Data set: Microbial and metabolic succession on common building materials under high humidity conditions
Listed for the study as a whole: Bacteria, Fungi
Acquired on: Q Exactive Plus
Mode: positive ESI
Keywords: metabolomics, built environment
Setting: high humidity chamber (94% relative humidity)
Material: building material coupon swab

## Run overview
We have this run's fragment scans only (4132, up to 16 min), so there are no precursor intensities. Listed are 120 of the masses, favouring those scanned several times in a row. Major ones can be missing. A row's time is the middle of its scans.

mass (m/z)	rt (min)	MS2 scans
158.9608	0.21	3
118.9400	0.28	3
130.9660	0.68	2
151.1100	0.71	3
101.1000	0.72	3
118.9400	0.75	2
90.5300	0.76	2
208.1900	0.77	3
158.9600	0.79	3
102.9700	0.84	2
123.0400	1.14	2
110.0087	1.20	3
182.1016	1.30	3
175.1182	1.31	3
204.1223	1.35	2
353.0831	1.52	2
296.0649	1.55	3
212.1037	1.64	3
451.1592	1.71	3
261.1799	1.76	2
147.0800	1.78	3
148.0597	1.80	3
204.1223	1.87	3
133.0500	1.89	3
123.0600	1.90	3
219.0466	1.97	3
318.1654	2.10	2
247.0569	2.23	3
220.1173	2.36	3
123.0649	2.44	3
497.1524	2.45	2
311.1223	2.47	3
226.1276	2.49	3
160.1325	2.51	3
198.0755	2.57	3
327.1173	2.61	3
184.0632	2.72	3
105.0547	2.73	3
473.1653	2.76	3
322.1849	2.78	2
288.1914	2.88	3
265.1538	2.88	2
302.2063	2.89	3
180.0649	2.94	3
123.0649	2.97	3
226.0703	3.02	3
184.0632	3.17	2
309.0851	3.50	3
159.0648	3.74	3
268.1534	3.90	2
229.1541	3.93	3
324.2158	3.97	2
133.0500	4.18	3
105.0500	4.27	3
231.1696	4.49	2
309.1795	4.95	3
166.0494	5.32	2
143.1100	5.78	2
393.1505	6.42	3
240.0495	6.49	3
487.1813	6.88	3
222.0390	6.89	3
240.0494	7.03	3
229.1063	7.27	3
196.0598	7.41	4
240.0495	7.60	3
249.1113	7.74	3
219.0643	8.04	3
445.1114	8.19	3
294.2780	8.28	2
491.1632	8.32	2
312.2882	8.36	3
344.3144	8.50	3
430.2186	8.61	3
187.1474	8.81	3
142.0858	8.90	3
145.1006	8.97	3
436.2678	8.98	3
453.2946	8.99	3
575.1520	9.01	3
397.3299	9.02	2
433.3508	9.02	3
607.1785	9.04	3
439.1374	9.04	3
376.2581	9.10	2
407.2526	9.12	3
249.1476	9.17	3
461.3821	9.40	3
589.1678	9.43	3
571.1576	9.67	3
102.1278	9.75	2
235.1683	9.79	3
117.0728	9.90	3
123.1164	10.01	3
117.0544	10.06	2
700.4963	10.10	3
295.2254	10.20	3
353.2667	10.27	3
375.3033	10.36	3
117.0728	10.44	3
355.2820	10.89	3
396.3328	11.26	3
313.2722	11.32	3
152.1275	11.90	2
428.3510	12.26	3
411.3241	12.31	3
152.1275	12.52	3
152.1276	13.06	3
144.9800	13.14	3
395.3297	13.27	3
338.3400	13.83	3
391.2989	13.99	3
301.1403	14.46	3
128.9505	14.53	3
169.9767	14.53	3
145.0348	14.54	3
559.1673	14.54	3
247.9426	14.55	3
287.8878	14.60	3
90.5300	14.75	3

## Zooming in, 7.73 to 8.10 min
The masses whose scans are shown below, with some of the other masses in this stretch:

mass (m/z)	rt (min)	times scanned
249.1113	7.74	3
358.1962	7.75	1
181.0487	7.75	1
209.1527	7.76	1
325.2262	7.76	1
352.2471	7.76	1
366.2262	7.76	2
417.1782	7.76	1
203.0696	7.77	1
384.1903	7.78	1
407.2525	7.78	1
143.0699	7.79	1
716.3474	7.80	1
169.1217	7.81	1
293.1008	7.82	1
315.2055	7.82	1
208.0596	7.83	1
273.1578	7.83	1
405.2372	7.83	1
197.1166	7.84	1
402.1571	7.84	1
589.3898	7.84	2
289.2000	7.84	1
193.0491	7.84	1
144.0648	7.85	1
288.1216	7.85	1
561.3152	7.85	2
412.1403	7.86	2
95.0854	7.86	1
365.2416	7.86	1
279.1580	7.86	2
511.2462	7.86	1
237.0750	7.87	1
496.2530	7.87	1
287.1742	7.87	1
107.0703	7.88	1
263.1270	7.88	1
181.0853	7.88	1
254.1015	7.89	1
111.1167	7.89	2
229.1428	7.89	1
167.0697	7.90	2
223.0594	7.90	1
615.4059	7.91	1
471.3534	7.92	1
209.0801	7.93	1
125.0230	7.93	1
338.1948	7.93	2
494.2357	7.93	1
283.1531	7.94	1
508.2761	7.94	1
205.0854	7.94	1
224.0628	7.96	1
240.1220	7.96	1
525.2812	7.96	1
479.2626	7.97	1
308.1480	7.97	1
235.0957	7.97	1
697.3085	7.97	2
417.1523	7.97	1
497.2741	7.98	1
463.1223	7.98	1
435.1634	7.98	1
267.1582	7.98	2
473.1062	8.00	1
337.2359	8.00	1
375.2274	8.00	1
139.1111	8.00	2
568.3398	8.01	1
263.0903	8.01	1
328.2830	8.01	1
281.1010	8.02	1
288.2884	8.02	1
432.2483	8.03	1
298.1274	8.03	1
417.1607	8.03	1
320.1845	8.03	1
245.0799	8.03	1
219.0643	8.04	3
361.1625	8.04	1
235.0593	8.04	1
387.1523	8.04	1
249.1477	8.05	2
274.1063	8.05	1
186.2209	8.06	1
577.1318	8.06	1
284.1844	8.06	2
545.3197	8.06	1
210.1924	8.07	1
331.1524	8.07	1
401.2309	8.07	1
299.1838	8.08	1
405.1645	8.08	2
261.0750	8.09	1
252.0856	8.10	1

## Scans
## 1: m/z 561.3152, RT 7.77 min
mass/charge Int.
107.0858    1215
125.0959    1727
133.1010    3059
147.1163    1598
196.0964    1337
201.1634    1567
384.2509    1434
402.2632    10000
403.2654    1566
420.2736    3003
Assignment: Tentative formulas, best first: C30H45N2O8+, score 0.53. Under C30H45N2O8+: assigned ions: 420.2736 C24H38NO5+, 402.2632 C24H36NO4+, 133.1010 C10H13+, 125.0959 C8H13O+.

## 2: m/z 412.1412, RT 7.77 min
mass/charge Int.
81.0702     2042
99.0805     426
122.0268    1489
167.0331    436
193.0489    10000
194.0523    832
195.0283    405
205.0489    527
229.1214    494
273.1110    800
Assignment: Assigned product ions: 193.0489 C10H9O4+, 81.0702 C6H9+. Ion C19H26NO7S+, likely [M+H]+ of C19H25NO7S; structure open. Confidence 0.98. Class: Macrolides and analogues.
Ranked candidates for C19H25NO7S [M+H]+: CC1CCCC(SCC(N)C(=O)O)CC(=O)Cc2cc(O)cc(O)c2C(=O)O1 (in silico) 5% | CC1CCCC(SCC(N)C(=O)O)CC(=O)c2c(O)cc(O)cc2CC(=O)O1 (in silico) 5% | something else 90%

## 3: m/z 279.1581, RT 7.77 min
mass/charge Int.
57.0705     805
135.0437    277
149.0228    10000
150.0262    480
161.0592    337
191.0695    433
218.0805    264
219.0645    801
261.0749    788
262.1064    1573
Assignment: Ion C16H23O4+, likely [M+H]+ of C16H22O4; structure open. Confidence 0.87. Class: Benzene and substituted derivatives.
Ranked candidates for C16H22O4 [M+H]+: Dibutyl phthalate, CCCCOC(=O)c1ccccc1C(=O)OCCCC 39% | Diisobutyl phthalate, CC(C)COC(=O)c1ccccc1C(=O)OCC(C)C 7% | Octyl hydrogen phthalate, CCCCCCCCOC(=O)c1ccccc1C(=O)O 5% | something else 49%

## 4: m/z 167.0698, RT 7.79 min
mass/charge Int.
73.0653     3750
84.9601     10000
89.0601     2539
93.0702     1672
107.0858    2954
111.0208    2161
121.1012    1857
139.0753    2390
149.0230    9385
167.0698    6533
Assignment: Neutral losses: CO to 139.0753, C2H2O3 to 93.0702. Ion C9H11O3+, likely [M+H]+ of C9H10O3; structure open. Much of the strong signal is not assigned to this ion.

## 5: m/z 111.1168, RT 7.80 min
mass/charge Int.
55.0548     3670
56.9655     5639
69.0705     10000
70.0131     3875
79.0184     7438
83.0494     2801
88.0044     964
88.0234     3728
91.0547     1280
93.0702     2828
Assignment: Neutral losses: C3H6 to 69.0705, C4H8 to 55.0548. Best ion formula, uncertain: C8H15+. A better scan would help confirm this.

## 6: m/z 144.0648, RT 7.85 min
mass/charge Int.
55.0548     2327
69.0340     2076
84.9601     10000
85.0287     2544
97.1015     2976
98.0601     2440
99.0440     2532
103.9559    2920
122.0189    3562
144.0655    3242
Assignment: Neutral losses: CH3NO to 99.0440, CH2O2 to 98.0601, C2H5NO2 to 69.0340. Best ion formula, uncertain: C6H10NO3+. Another ion of the same compound would help confirm this.

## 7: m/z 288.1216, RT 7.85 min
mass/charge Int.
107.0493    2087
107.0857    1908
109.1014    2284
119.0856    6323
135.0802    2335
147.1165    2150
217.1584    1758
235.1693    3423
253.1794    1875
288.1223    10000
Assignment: Fragments: 147.1165 C11H15+, 135.0802 C9H11O+, 119.0856 C9H11+, 109.1014 C8H13+. Best ion formula, uncertain: C16H18NO4+. Confidence 0.80.

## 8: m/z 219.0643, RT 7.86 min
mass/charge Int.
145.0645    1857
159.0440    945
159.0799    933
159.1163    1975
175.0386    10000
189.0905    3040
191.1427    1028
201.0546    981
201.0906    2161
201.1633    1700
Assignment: Neutral losses: C2H2O3 to 145.0645. Ion C12H11O4+, likely [M+H]+ of C12H10O4; structure open. Confidence 0.70.

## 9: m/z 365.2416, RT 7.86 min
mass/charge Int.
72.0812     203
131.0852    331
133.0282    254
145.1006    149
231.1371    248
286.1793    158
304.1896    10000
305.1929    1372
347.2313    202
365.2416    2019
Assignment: Ion C20H33N2O4+, likely [M+H]+ of C20H32N2O4; structure open. Confidence 0.81.

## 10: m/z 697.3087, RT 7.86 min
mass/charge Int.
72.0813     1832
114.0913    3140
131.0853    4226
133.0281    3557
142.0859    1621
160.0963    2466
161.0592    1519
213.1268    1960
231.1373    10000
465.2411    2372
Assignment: Fragments with one fitting formula: 131.0853 C10H11+, 114.0913 C6H12NO+, 72.0813 C4H10N+. Tentative formulas, best first: C40H45N2O9+, score 0.13.

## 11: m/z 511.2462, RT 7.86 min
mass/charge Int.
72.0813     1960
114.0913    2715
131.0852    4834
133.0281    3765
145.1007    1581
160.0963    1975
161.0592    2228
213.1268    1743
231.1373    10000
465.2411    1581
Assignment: Neutral losses: CH2O2 to 465.2411. Peaks explained: 231.1373 C15H19O2+, 131.0852 C10H11+. Ion C25H39N2O7S+, likely [M+H]+ of C25H38N2O7S; structure open. Confidence 0.81.

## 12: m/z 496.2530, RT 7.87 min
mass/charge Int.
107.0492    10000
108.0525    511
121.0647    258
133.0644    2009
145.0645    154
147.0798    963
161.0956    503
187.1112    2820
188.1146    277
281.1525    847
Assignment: [M+NH4]+ of C25H34O9; a weak lead is OCC1OC(OC(CCc2ccc(O)cc2)CC(O)CCc2ccc(O)cc2)C(O)C(O)C1O or something close to it. Confidence 0.52.

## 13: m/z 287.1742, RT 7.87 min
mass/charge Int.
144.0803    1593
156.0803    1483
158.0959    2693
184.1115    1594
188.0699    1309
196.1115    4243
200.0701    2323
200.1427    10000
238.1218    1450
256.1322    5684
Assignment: Ion C17H23N2O2+, likely [M+H]+ of C17H22N2O2; structure open. Confidence 0.99.
Ranked candidates for C17H22N2O2 [M+H]+: CNC(Cc1c[nH]c2cccc(CC=C(C)C)c12)C(=O)O 27% | CC(C)=CCC12CC(C(=O)O)N(C)C1Nc1ccccc12 (in silico) 5% | something else 68%

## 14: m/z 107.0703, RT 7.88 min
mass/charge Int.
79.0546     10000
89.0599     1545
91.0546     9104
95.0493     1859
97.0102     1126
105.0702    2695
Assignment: Neutral losses: H2O to 89.0599. The ion is C4H11O3+. A better scan would help confirm this.

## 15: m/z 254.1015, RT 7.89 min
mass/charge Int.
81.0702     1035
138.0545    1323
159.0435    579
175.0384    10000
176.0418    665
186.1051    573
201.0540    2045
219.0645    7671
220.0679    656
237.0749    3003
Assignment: The ion is C12H16NO5+. Confidence 1.00.

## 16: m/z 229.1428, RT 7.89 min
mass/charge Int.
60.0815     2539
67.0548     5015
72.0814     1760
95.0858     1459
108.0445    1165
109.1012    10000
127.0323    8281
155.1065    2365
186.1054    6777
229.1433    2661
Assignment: Ion C12H21O4+, likely [M+H]+ of C12H20O4; structure open. Confidence 0.89.

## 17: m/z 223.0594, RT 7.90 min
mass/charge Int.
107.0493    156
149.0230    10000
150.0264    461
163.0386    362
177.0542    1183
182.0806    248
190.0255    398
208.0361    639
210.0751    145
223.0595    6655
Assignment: Ion C11H11O5+, likely [M+H]+ of C11H10O5; structure open. Confidence 0.93.
Ranked candidates for C11H10O5 [M+H]+: ethyl 2-(1,3-benzodioxol-5-yl)-2-oxoacetate, CCOC(=O)C(=O)c1ccc2c(c1)OCO2 5% | 2-(2-oxopropoxycarbonyl)benzoic acid, CC(=O)COC(=O)c1ccccc1C(=O)O 4% | 2-(oxiran-2-ylmethoxycarbonyl)benzoic acid, O=C(O)c1ccccc1C(=O)OCC1CO1 3% | something else 88%

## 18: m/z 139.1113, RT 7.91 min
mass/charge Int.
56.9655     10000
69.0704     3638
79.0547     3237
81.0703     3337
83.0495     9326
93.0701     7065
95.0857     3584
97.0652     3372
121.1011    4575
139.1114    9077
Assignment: Neutral losses: H2O to 121.1011, C3H6 to 97.0652, C2H6O to 93.0701, C4H8 to 83.0495. The ion is C9H15O+. Confidence 1.00.

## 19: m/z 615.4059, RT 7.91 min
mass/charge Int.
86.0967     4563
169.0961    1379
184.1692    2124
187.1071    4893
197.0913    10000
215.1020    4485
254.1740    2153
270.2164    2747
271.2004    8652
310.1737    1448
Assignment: Fragments with one fitting formula: 86.0967 C5H12N+.

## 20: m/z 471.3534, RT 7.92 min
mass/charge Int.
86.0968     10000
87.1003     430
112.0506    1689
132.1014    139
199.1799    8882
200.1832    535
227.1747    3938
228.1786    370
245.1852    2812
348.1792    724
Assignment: Ion C24H47N4O5+, likely [M+H]+ of C24H46N4O5; structure open. Confidence 0.98.

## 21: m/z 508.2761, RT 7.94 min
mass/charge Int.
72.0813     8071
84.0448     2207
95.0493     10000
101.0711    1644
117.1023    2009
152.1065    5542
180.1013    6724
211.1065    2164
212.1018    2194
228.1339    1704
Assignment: Fragments with one fitting formula: 117.1023 C5H13N2O+, 101.0711 C4H9N2O+, 95.0493 C6H7O+, 84.0448 C4H6NO+, 72.0813 C4H10N+.

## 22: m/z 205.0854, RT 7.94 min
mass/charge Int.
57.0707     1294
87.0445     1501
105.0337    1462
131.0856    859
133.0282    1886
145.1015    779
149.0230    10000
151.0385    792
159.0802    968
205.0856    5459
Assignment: The ion is C12H13O3+. Confidence 1.00.

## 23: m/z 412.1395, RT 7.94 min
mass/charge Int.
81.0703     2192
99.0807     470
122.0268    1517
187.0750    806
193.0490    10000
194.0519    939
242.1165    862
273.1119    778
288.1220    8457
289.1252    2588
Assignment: Ion C19H26NO7S+, likely [M+H]+ of C19H25NO7S; structure open. Confidence 0.95. Class: Macrolides and analogues.
Ranked candidates for C19H25NO7S [M+H]+: CC1CCCC(SCC(N)C(=O)O)CC(=O)Cc2cc(O)cc(O)c2C(=O)O1 (in silico) 5% | CC1CCCC(SCC(N)C(=O)O)CC(=O)c2c(O)cc(O)cc2CC(=O)O1 (in silico) 5% | something else 90%

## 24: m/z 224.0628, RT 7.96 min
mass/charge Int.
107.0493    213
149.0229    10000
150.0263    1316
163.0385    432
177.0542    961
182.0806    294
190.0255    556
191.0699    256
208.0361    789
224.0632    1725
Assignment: Ion C11H11O5+, likely [M+H]+ of C11H10O5; structure open. What was isolated is the M+1 isotope of that ion. Confidence 0.88.

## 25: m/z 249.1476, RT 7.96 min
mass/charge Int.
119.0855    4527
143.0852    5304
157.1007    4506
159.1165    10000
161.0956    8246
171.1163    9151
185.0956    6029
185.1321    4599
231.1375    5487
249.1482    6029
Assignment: The ion is C15H21O3+. Confidence 1.00.

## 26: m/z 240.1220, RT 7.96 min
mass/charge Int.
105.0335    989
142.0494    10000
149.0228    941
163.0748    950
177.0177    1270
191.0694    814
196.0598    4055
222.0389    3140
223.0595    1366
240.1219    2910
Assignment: Ion C12H18NO4+, likely [M+H]+ of C12H17NO4; structure open. Confidence 0.73.
Ranked candidates for C12H17NO4 [M+H]+: Dihydroisoflavipucine, Cc1cc2c(c(=O)[nH]1)OC(C(O)CC(C)C)O2 20% | something else 80%

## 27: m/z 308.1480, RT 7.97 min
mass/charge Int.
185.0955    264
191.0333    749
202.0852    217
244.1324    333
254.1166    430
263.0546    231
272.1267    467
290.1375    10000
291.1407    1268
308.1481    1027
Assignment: Ion C16H22NO5+, likely [M+H]+ of C16H21NO5; structure open. Confidence 0.85.

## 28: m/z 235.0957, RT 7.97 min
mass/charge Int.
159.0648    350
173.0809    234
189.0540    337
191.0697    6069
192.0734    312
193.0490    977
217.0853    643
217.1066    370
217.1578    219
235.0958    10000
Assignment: Assigned ions: 217.0853 C13H13O3+, 193.0490 C10H9O4+, 191.0697 C11H11O3+, 159.0648 C7H11O4+. The ion is C13H15O4+. Confidence 1.00.

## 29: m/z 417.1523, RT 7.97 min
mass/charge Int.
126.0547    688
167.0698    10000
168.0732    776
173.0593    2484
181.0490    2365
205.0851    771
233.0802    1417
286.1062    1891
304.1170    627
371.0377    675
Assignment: Fragment formulas: 173.0593 C11H9O2+, 167.0698 C9H11O3+. The ion is C22H25O8+. Confidence 0.99.
Ranked candidates for C22H26O9 [M+H-H2O]+: Ciwujiatone, COc1cc(C(=O)C2COC(c3cc(OC)c(O)c(OC)c3)C2CO)cc(OC)c1O 34% | something else 66%

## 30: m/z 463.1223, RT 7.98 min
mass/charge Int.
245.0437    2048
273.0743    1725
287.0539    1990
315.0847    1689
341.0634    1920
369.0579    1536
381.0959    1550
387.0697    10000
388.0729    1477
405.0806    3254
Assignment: The ion is C22H23O11+. Confidence 1.00.

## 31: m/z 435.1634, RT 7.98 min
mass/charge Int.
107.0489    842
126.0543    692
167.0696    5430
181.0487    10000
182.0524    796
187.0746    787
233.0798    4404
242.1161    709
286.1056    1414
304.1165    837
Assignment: Ion C22H27O9+, likely [M+H]+ of C22H26O9; structure open. Confidence 0.95. Class: Furanoid lignans.
Ranked candidates for C22H26O9 [M+H]+: Ciwujiatone, COc1cc(C(=O)C2COC(c3cc(OC)c(O)c(OC)c3)C2CO)cc(OC)c1O 45% | COc1cc(C2OCC3C2COC3(O)c2cc(OC)c(O)c(OC)c2)cc(OC)c1O (in silico) 3% | something else 52%

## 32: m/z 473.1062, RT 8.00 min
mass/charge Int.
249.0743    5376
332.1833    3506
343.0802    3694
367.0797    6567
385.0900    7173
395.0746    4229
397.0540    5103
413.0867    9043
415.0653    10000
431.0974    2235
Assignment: Neutral losses: C2H2O to 431.0974, C2H4O2 to 413.0867. Tentative formulas, best first: C20H21F3N2O6P+, score 0.18.

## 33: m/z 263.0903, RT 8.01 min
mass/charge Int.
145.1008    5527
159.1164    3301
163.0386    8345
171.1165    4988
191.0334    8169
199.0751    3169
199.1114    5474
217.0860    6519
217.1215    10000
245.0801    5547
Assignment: Neutral losses: H2O to 245.0801, CH2O2 to 217.0860, CH2O2 + H2O to 199.0751. Ion C14H15O5+, likely [M+H]+ of C14H14O5; structure open. Confidence 0.72.

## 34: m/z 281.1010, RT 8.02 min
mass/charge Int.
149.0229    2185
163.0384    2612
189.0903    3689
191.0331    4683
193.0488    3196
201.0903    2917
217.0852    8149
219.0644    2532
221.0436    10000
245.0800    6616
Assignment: Neutral losses: 2 H2O to 245.0800, CH2O2 + H2O to 217.0852. Tentatively CC(O)CC(O)Cc1cc2cc(O)cc(O)c2c(=O)o1 (C14H16O6, [M+H]+). Confidence 0.58. Class: Isocoumarins and derivatives.
Ranked candidates for C14H16O6 [M+H]+: CC(O)CC(O)Cc1cc2cc(O)cc(O)c2c(=O)o1 58% | something else 42%

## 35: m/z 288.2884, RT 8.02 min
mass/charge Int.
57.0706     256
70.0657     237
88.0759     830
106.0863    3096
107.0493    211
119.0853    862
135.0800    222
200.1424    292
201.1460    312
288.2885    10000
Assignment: Fragment formulas: 106.0863 C4H12NO2+, 88.0759 C4H10NO+. The ion is C17H38NO2+. Confidence 0.95.

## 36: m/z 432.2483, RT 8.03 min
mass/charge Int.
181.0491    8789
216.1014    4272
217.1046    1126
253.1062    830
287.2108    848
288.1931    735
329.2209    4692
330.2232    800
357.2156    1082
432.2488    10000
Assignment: Tentative formulas, best first: C23H34N3O5+, score 0.22.

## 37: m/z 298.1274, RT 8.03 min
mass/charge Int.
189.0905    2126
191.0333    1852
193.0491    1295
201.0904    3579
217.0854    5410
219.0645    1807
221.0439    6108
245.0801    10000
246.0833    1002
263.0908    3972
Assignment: Comes out with scan 34, and together they fit one molecule, C14H16O6, as [M+H]+ there and [M+NH4]+ here. So this ion is probably C14H20NO6+.
Ranked candidates for C14H16O6 [M+NH4]+: CC(O)CC(O)Cc1cc2cc(O)cc(O)c2c(=O)o1 49% | something else 51%

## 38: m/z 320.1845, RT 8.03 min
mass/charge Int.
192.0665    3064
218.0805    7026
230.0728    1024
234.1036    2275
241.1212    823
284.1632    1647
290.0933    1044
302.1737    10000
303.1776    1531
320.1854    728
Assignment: Fragment formulas: 302.1737 C18H24NO3+, 218.0805 C12H12NO3+. The ion is C18H26NO4+. Confidence 0.99.

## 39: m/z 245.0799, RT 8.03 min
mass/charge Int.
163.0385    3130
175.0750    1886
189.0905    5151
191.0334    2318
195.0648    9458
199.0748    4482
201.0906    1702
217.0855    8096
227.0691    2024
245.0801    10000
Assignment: Comes out with scan 34, and the two masses fit one molecule, C14H16O6, as [M+H]+ there and [M+H-2H2O]+ here. That would make the ion C14H13O4+.

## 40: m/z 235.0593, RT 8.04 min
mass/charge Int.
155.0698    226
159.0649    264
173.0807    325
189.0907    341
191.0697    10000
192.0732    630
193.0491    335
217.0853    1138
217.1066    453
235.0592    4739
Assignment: Ion C12H11O5+, likely [M+H]+ of C12H10O5; structure open. Confidence 0.95.
Ranked candidates for C12H10O5 [M+H]+: COc1ccc2c(CC(=O)O)cc(=O)oc2c1 23% | Cc1cc(O)cc2oc(CC(=O)O)cc(=O)c12 (in silico) 4% | 2-(7-hydroxy-8-methyl-2-oxochromen-4-yl)acetic acid, Cc1c(O)ccc2c(CC(=O)O)cc(=O)oc12 3% | something else 70%

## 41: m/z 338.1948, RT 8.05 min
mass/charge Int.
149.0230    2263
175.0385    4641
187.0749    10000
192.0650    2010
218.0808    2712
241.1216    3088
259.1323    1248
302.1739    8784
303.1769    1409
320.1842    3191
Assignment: Neutral losses: H2O to 320.1842, 2 H2O to 302.1739. Peaks explained: 320.1842 C18H26NO4+, 302.1739 C18H24NO3+, 175.0385 C10H7O3+. Ion C18H28NO5+, likely [M+H]+ of C18H27NO5; structure open. Confidence 0.95.

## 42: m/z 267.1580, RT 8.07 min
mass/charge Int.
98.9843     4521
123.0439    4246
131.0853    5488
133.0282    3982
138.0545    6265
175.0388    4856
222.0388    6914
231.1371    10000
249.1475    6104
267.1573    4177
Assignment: The ion is C15H23O4+. Confidence 1.00.

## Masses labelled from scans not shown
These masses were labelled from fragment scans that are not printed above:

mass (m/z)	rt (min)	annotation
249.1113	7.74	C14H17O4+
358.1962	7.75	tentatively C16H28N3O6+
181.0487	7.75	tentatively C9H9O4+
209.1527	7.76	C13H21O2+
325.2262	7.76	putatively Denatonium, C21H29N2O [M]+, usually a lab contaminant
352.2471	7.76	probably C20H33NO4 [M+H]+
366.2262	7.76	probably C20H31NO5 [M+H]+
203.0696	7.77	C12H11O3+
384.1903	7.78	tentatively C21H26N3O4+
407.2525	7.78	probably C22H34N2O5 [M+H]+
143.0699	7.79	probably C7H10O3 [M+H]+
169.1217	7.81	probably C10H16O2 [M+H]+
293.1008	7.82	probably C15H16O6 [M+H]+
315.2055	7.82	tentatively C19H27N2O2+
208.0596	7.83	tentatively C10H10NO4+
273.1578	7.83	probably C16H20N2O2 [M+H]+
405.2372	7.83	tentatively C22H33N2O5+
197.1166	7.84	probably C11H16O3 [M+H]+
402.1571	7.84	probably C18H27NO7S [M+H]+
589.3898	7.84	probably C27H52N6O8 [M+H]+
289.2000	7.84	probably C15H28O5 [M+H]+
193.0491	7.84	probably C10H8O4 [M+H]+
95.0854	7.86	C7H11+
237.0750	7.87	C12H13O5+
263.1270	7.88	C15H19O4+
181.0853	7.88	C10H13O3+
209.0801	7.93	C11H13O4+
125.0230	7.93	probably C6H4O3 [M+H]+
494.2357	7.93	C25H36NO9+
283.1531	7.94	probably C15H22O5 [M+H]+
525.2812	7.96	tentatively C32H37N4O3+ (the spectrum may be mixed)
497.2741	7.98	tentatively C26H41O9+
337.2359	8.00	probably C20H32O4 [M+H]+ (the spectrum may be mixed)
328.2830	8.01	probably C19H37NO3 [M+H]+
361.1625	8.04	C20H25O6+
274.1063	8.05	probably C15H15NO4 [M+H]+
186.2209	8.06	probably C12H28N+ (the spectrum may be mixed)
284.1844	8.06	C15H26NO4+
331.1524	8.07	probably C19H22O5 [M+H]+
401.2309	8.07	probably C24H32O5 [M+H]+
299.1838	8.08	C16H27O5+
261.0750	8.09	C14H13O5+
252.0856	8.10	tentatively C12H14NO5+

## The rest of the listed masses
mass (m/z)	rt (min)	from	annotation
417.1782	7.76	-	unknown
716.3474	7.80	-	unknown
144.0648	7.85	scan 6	tentatively C6H10NO3+
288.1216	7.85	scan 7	tentatively C16H18NO4+
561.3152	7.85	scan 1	unknown
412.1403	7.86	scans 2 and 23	probably C19H25NO7S [M+H]+
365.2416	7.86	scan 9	probably C20H32N2O4 [M+H]+
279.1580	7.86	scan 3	probably C16H22O4 [M+H]+
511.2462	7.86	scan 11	probably C25H38N2O7S [M+H]+
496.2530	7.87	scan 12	tentatively OCC1OC(OC(CCc2ccc(O)cc2)CC(O)CCc2ccc(O)cc2)C(O)C(O)C1O or an isomer, C25H34O9 [M+NH4]+
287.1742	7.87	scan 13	probably C17H22N2O2 [M+H]+
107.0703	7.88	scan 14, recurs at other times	probably C4H11O3+ (perhaps background, or a peak's tail)
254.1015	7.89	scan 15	C12H16NO5+
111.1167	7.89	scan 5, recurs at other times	tentatively C8H15+ (perhaps background, or a peak's tail)
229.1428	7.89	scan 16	probably C12H20O4 [M+H]+
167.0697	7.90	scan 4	probably C9H10O3 [M+H]+ (the spectrum may be mixed)
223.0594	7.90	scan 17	probably C11H10O5 [M+H]+
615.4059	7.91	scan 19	unknown
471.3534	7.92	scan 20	probably C24H46N4O5 [M+H]+
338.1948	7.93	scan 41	probably C18H27NO5 [M+H]+
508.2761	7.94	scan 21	unknown
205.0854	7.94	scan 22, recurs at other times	C12H13O3+ (perhaps background, or a peak's tail)
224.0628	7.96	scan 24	perhaps an isotope peak of C11H11O5+
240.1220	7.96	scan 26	probably C12H17NO4 [M+H]+
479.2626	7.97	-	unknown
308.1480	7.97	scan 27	probably C16H21NO5 [M+H]+
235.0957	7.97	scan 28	C13H15O4+
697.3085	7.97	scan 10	unknown
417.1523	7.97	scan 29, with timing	probably [M+H-H2O]+ of the molecule that gives 435.1634 (C22H26O9)
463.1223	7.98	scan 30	C22H23O11+
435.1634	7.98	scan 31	probably C22H26O9 [M+H]+
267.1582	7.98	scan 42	C15H23O4+
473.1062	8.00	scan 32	unknown
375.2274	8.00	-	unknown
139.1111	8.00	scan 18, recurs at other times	C9H15O+ (perhaps background, or a peak's tail)
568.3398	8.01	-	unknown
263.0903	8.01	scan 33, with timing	probably [M+H-H2O]+ of the molecule that gives 281.1010 (tentatively CC(O)CC(O)Cc1cc2cc(O)cc(O)c2c(=O)o1)
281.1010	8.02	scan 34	tentatively CC(O)CC(O)Cc1cc2cc(O)cc(O)c2c(=O)o1, C14H16O6 [M+H]+
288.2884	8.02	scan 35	C17H38NO2+
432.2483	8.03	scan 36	unknown
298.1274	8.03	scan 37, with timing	probably [M+NH4]+ of the molecule that gives 281.1010 (tentatively CC(O)CC(O)Cc1cc2cc(O)cc(O)c2c(=O)o1)
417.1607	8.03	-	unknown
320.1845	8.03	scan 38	C18H26NO4+
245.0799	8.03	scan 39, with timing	probably [M+H-2H2O]+ of the molecule that gives 281.1010 (tentatively CC(O)CC(O)Cc1cc2cc(O)cc(O)c2c(=O)o1)
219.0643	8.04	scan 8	probably C12H10O4 [M+H]+
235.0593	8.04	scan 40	probably C12H10O5 [M+H]+
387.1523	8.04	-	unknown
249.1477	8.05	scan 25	C15H21O3+
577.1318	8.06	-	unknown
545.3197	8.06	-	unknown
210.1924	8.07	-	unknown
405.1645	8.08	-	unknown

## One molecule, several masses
- At 7.98 min, 2 masses probably come from one molecule, C22H26O9: 435.1634 [M+H]+ and 417.1523 [M+H-H2O]+.
- At 8.02 min, 4 masses probably come from one molecule, tentatively CC(O)CC(O)Cc1cc2cc(O)cc(O)c2c(=O)o1 (C14H16O6): 281.1010 [M+H]+, 298.1274 [M+NH4]+, 263.0903 [M+H-H2O]+ and 245.0799 [M+H-2H2O]+.